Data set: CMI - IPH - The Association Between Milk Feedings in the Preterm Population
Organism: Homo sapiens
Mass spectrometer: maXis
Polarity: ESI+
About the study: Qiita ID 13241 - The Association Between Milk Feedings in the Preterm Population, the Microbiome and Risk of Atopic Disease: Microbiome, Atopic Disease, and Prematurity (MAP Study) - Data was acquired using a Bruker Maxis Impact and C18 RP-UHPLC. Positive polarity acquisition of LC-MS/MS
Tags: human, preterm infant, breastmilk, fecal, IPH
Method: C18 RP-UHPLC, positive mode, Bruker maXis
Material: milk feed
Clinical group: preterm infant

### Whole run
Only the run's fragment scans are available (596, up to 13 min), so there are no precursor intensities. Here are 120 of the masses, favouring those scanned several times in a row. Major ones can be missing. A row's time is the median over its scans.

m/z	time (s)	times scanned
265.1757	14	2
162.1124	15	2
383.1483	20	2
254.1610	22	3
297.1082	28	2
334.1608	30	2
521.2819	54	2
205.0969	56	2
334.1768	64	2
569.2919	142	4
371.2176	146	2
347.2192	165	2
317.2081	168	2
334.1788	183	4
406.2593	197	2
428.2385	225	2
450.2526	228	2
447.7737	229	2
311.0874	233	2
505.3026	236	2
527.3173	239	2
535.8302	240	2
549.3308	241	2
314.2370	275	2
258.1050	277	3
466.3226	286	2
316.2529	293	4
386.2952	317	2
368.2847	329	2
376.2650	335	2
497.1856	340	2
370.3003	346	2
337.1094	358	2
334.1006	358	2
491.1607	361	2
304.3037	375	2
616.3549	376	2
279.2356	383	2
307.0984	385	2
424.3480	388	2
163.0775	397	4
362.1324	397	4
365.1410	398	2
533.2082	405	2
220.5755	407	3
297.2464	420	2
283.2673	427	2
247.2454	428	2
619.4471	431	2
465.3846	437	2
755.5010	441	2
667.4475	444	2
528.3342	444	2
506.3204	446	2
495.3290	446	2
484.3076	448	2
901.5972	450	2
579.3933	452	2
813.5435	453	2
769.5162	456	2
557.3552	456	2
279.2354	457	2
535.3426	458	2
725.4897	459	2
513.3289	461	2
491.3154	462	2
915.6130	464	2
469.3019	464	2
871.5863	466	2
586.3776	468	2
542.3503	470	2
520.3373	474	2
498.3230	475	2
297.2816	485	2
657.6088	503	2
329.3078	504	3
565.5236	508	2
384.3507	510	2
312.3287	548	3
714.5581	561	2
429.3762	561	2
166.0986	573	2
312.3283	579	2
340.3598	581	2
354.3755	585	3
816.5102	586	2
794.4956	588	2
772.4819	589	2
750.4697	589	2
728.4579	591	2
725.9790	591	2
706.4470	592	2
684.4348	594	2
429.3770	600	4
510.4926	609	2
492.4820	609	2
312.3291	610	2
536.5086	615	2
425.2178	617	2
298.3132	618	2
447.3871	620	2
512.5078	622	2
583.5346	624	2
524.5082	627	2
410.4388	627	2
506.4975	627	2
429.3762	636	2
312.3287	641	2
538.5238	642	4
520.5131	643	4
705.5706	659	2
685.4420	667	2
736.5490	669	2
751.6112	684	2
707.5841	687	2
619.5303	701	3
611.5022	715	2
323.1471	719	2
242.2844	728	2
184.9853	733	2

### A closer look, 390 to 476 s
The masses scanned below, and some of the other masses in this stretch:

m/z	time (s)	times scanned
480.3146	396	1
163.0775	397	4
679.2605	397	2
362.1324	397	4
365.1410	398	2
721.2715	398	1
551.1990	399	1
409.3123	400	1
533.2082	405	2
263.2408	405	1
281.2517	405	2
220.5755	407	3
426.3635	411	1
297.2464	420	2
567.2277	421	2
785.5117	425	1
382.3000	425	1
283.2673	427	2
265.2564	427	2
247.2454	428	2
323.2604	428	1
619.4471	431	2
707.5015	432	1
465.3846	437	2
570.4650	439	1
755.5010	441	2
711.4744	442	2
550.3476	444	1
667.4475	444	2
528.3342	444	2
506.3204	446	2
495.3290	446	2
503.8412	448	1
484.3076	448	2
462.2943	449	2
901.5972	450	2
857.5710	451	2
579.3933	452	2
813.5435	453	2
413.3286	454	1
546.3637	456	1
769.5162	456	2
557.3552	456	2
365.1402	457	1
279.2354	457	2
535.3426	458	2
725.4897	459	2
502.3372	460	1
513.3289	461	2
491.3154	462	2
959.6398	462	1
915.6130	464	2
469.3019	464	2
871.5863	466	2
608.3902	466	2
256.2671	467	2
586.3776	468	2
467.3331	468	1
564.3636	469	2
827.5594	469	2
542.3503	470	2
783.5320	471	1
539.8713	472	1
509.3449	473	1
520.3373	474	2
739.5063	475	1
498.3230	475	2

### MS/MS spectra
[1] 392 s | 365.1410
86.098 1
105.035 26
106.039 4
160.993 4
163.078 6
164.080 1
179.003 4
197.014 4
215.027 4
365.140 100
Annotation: [M+Na]+ of C20H22O5; probably Di(propylene glycol) dibenzoate, CC(COCC(C)OC(=O)c1ccccc1)OC(=O)c1ccccc1 or a near isomer. Class: Benzene and substituted derivatives. This scan alone may not settle the call.
Assigned peaks: m/z 105.035 C7H5O+; m/z 163.078 C10H11O2+; m/z 365.140 C20H22NaO5+ (precursor)
Candidates for C20H22O5 [M+Na]+, with the chance of each: Di(propylene glycol) dibenzoate, CC(COCC(C)OC(=O)c1ccccc1)OC(=O)c1ccccc1 (45%); 2-(2-benzoyloxypropoxy)propyl benzoate, CC(COC(=O)c1ccccc1)OCC(C)OC(=O)c1ccccc1 (13%); 2-(1-benzoyloxypropan-2-yloxy)propyl benzoate, CC(COC(=O)c1ccccc1)OC(C)COC(=O)c1ccccc1 (6%); something else (36%)

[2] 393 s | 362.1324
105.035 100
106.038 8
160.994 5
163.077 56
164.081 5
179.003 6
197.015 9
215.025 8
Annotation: No annotation.

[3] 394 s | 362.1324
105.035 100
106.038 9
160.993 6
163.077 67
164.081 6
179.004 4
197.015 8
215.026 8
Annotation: No confident match or formula.

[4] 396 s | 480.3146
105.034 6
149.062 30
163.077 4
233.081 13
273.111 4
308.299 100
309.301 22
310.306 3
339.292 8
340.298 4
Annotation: Likely the lipid LPE 18:1 (C23H46NO7P, [M+H]+). This scan alone may not settle the call.
Assigned peaks: m/z 105.034 C7H5O+; m/z 149.062 C9H9O2+; m/z 163.077 C10H11O2+; m/z 273.111 C9H22O7P+; m/z 308.299 C20H38NO+ (C3H9O6P lost); m/z 339.292 C21H39O3+ (C2H8NO4P lost)

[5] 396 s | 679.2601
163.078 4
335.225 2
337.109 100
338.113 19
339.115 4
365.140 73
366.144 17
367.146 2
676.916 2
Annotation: Candidate ion formulas, none certain: C40H39O10+, score 0.16.

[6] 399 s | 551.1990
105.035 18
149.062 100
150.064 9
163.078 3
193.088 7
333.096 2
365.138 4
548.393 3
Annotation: Ion C30H31O10+, likely [M+H]+ of C30H30O10; structure open. This scan alone may not settle the call.
Assigned peaks: m/z 105.035 C7H5O+; m/z 149.062 C9H9O2+; m/z 193.088 C11H13O3+
Candidates for C30H30O10 [M+H]+, with the chance of each: O=C(OCCOCCOC(=O)c1ccccc1C(=O)OCCOCCOC(=O)c1ccccc1)c1ccccc1 (in silico) (14%); something else (86%)

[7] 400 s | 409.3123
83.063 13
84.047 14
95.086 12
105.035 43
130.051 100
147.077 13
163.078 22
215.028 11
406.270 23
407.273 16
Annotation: By mass alone: 83.063 C4H7N2+. Candidate ion formulas, none certain: C20H45N2O4S+, score 0.12.

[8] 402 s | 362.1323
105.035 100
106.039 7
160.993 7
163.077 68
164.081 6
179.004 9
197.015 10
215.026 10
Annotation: No annotation.

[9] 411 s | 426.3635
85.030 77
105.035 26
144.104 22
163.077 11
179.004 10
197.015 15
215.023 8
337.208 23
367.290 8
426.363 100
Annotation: Best ion formula, uncertain: C25H48NO4+. This scan alone may not settle the call.
Assigned peaks: m/z 85.030 C4H5O2+; m/z 105.035 C7H5O+; m/z 144.104 C7H14NO2+; m/z 163.077 C10H11O2+; m/z 367.290 C22H39O4+ (C3H9N lost); m/z 426.363 C25H48NO4+ (precursor)

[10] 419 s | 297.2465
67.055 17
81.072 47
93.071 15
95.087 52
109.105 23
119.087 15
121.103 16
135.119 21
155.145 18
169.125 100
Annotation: Best ion formula, uncertain: C18H33O3+. This scan alone may not settle the call.
Assigned peaks: m/z 67.055 C5H7+; m/z 81.072 C6H9+; m/z 93.071 C7H9+; m/z 95.087 C7H11+; m/z 119.087 C9H11+; m/z 121.103 C9H13+ (C9H20O3 lost); m/z 135.119 C10H15+ (C8H18O3 lost); m/z 155.145 C10H19O+ (C8H14O2 lost); m/z 169.125 C10H17O2+ (C8H16O lost)

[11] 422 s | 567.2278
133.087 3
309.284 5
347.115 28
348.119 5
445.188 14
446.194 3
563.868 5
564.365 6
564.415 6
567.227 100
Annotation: Best ion formula, uncertain: C29H36NaO10+. This scan alone may not settle the call.
Assigned peaks: m/z 133.087 C6H13O3+; m/z 567.227 C29H36NaO10+ (precursor)

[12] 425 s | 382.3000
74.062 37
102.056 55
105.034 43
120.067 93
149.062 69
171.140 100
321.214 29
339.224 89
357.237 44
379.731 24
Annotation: By mass alone: 102.056 C4H8NO2+, 74.062 C3H8NO+.

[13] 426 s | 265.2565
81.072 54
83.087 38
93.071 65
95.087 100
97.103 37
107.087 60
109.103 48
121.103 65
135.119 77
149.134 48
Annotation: Composition C18H33O+; not identified further. Class: Fatty Acyls. This scan alone may not settle the call.
Assigned peaks: m/z 81.072 C6H9+ (C12H24O lost); m/z 83.087 C6H11+ (C12H22O lost); m/z 93.071 C7H9+ (C11H24O lost); m/z 95.087 C7H11+ (C11H22O lost); m/z 97.103 C7H13+ (C11H20O lost); m/z 107.087 C8H11+ (C10H22O lost); m/z 109.103 C8H13+ (C10H20O lost); m/z 121.103 C9H13+ (C9H20O lost); m/z 135.119 C10H15+ (C8H18O lost); m/z 149.134 C11H17+ (C7H16O lost)

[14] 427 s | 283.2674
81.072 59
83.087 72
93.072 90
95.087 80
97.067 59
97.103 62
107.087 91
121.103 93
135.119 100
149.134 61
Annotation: Ion C18H35O2+, likely [M+H]+ of C18H34O2; structure open. Class: Fatty Acyls.
Assigned peaks: m/z 81.072 C6H9+; m/z 83.087 C6H11+; m/z 93.072 C7H9+; m/z 95.087 C7H11+ (C11H24O2 lost); m/z 97.067 C6H9O+ (C12H26O lost); m/z 97.103 C7H13+ (C11H22O2 lost); m/z 107.087 C8H11+; m/z 121.103 C9H13+; m/z 135.119 C10H15+; m/z 149.134 C11H17+

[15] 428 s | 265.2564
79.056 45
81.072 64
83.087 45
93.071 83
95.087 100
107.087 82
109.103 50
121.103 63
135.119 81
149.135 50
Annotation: Elutes with scan 14, and together they fit one molecule, C18H34O2, as [M+H]+ there and [M+H-H2O]+ here. That would make the ion C18H33O+.
Assigned peaks: m/z 79.056 C6H7+ (C12H26O lost); m/z 81.072 C6H9+ (C12H24O lost); m/z 83.087 C6H11+ (C12H22O lost); m/z 93.071 C7H9+ (C11H24O lost); m/z 95.087 C7H11+ (C11H22O lost); m/z 107.087 C8H11+ (C10H22O lost); m/z 109.103 C8H13+ (C10H20O lost); m/z 121.103 C9H13+ (C9H20O lost); m/z 135.119 C10H15+ (C8H18O lost); m/z 149.135 C11H17+ (C7H16O lost)

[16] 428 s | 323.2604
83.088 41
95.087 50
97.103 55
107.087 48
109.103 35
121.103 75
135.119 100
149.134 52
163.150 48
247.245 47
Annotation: Best ion formula, uncertain: C18H36NaO3+. This scan alone may not settle the call.
Assigned peaks: m/z 83.088 C6H11+; m/z 95.087 C7H11+; m/z 97.103 C7H13+; m/z 107.087 C8H11+; m/z 109.103 C8H13+; m/z 121.103 C9H13+; m/z 135.119 C10H15+; m/z 149.134 C11H17+; m/z 163.150 C12H19+; m/z 247.245 C18H31+

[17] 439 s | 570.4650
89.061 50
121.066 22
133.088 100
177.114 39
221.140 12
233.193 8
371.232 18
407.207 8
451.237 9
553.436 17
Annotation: Ion C29H64NO9+, likely [M+NH4]+ of C29H60O9; structure open. This scan alone may not settle the call.
Assigned peaks: m/z 89.061 C4H9O2+; m/z 121.066 C8H9O+; m/z 133.088 C6H13O3+; m/z 177.114 C8H17O4+; m/z 221.140 C10H21O5+; m/z 233.193 C16H25O+; m/z 371.232 C16H35O9+ (C13H29N lost); m/z 553.436 C29H61O9+ (NH3 lost)

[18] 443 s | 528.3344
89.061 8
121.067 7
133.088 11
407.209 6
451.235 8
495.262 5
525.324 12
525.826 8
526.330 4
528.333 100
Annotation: By mass alone: 89.061 C4H9O2+. Commonly read as 89.061 (polyethylene glycol unit), though other structures fit.

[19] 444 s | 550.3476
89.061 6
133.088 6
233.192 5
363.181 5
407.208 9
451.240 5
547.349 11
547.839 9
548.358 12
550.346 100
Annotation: By mass alone: 89.061 C4H9O2+. Commonly read as 89.061 (polyethylene glycol unit), though other structures fit.

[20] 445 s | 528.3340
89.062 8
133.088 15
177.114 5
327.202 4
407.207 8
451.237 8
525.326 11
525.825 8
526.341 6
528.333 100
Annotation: By mass alone: 89.062 C4H9O2+. Commonly read as 89.062 (polyethylene glycol unit), though other structures fit.

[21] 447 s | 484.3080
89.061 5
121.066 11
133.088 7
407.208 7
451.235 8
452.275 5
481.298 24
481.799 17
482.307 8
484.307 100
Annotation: By mass alone: 89.061 C4H9O2+. Commonly read as 89.061 (polyethylene glycol unit), though other structures fit.

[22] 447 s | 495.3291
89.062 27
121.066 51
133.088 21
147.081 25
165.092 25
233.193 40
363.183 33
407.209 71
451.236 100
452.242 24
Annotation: Best ion formula, uncertain: C28H47O7+. The call may need more than this one scan.

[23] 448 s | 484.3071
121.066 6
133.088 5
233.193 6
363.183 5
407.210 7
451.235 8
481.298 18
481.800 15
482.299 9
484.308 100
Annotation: Unknown.

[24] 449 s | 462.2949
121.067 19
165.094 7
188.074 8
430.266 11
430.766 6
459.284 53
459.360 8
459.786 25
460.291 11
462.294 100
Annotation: Losses from the precursor: CH4O to 430.266.

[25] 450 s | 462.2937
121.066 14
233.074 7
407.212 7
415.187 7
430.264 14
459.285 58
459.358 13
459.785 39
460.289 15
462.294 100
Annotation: Losses from the precursor: CH4O to 430.264.

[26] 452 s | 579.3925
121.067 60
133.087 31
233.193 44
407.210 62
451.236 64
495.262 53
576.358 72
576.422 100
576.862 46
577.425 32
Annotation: No confident match or formula.

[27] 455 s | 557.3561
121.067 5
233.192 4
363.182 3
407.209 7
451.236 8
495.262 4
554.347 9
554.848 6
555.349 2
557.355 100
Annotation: No annotation.

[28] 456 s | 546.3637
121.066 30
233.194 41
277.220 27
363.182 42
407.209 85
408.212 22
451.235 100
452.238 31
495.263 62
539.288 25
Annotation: Unknown.

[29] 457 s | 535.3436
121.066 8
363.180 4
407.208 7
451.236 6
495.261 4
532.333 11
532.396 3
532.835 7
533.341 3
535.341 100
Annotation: Unassigned.

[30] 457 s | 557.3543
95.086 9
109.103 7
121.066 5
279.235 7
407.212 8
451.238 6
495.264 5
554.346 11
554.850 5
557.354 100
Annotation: By mass alone: 109.103 C8H13+.

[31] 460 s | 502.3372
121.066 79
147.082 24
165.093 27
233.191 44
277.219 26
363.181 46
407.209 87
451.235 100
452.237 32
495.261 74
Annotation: No annotation.

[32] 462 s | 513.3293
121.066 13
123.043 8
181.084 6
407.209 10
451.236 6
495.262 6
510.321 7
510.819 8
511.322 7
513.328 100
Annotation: Unknown.

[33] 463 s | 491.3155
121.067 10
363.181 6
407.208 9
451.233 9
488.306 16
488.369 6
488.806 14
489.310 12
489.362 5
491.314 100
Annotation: Unassigned.

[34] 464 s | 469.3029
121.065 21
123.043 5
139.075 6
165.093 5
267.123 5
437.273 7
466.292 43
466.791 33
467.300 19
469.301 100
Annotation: Losses from the precursor: CH4O to 437.273.

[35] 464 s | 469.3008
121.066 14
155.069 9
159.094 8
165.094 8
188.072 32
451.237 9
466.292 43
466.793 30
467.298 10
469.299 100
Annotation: No annotation.

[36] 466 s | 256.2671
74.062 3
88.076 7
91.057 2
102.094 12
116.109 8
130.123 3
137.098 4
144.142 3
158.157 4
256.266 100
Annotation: Best ion formula, uncertain: C16H34NO+. This scan alone may not settle the call.

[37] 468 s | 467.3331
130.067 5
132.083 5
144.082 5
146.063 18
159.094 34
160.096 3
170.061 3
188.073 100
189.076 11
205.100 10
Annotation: Tentatively the lipid FA 18:2 amide of tryptophan (C29H42N2O3, [M+H]+).
Assigned peaks: m/z 130.067 C9H8N+; m/z 132.083 C9H10N+; m/z 144.082 C10H10N+; m/z 159.094 C10H11N2+; m/z 188.073 C11H10NO2+; m/z 205.100 C11H13N2O2+

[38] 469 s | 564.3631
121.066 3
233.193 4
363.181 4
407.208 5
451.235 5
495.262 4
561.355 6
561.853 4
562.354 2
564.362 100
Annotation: Not annotated.

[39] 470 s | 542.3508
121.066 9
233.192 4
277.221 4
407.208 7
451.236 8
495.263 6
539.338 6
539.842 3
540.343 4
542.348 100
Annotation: Not annotated.

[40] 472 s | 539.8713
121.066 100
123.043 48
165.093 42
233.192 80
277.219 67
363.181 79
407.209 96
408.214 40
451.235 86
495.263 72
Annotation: No confident match or formula.

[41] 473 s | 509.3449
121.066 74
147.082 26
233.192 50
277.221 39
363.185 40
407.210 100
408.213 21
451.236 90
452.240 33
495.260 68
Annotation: Not annotated.

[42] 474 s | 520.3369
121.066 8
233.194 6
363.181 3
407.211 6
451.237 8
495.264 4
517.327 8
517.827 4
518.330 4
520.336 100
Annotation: No annotation.

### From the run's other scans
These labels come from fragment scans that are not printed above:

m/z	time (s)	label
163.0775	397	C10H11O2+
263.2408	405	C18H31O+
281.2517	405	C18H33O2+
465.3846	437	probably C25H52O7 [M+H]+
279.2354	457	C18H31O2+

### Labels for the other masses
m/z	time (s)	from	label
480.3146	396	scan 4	likely LPE 18:1, C23H46NO7P [M+H]+
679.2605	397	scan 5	unknown
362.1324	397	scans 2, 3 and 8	unknown
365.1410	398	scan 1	likely Di(propylene glycol) dibenzoate or an isomer, C20H22O5 [M+Na]+, usually a lab contaminant
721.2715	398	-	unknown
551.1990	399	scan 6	probably C30H30O10 [M+H]+
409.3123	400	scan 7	unknown
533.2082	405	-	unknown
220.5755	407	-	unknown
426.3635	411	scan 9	tentatively C25H48NO4+
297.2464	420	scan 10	tentatively C18H33O3+
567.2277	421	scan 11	tentatively C29H36NaO10+
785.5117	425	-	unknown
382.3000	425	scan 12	unknown
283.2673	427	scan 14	probably C18H34O2 [M+H]+
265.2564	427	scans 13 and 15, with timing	probably [M+H-H2O]+ of the molecule that gives 283.2673 (C18H34O2)
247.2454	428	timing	probably [M+H-2H2O]+ of the molecule that gives 283.2673 (C18H34O2)
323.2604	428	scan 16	tentatively C18H36NaO3+
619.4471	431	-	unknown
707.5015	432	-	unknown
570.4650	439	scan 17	probably C29H60O9 [M+NH4]+
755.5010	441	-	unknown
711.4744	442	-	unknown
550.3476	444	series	probably a PEG-type polymer or detergent, in a series 44.026 Da apart in neutral mass
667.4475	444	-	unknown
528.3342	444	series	probably a PEG-type polymer or detergent, in a series 44.026 Da apart in neutral mass
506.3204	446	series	probably a PEG-type polymer or detergent, in a series 44.026 Da apart in neutral mass
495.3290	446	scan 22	tentatively C28H47O7+
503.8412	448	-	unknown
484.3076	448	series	probably a PEG-type polymer or detergent, in a series 44.026 Da apart in neutral mass
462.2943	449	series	probably a PEG-type polymer or detergent, in a series 44.026 Da apart in neutral mass
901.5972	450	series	probably a PEG-type polymer or detergent, in a series 44.026 Da apart in neutral mass
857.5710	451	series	probably a PEG-type polymer or detergent, in a series 44.026 Da apart in neutral mass
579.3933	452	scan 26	unknown
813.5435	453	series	probably a PEG-type polymer or detergent, in a series 44.026 Da apart in neutral mass
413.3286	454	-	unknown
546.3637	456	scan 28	unknown
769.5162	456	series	probably a PEG-type polymer or detergent, in a series 44.026 Da apart in neutral mass
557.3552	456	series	probably a PEG-type polymer or detergent, in a series 44.026 Da apart in neutral mass
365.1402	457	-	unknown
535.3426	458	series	probably a PEG-type polymer or detergent, in a series 44.026 Da apart in neutral mass
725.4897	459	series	probably a PEG-type polymer or detergent, in a series 44.026 Da apart in neutral mass
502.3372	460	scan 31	unknown
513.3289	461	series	probably a PEG-type polymer or detergent, in a series 44.026 Da apart in neutral mass
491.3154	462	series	probably a PEG-type polymer or detergent, in a series 44.026 Da apart in neutral mass
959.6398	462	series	probably a PEG-type polymer or detergent, in a series 44.026 Da apart in neutral mass
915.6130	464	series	probably a PEG-type polymer or detergent, in a series 44.026 Da apart in neutral mass
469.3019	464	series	probably a PEG-type polymer or detergent, in a series 44.026 Da apart in neutral mass
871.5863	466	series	probably a PEG-type polymer or detergent, in a series 44.026 Da apart in neutral mass
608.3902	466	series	probably a PEG-type polymer or detergent, in a series 44.026 Da apart in neutral mass
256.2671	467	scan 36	tentatively C16H34NO+
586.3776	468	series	probably a PEG-type polymer or detergent, in a series 44.026 Da apart in neutral mass
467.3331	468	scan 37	tentatively FA 18:2 amide of tryptophan, C29H42N2O3 [M+H]+
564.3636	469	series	probably a PEG-type polymer or detergent, in a series 44.026 Da apart in neutral mass
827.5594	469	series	probably a PEG-type polymer or detergent, in a series 44.026 Da apart in neutral mass
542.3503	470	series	probably a PEG-type polymer or detergent, in a series 44.026 Da apart in neutral mass
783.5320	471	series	probably a PEG-type polymer or detergent, in a series 44.026 Da apart in neutral mass
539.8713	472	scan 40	unknown
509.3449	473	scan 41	unknown
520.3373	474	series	probably a PEG-type polymer or detergent, in a series 44.026 Da apart in neutral mass
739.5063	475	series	probably a PEG-type polymer or detergent, in a series 44.026 Da apart in neutral mass
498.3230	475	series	probably a PEG-type polymer or detergent, in a series 44.026 Da apart in neutral mass

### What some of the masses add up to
- At 427 s, 3 masses probably come from one molecule, C18H34O2: 283.2673 [M+H]+, 265.2564 [M+H-H2O]+ and 247.2454 [M+H-2H2O]+.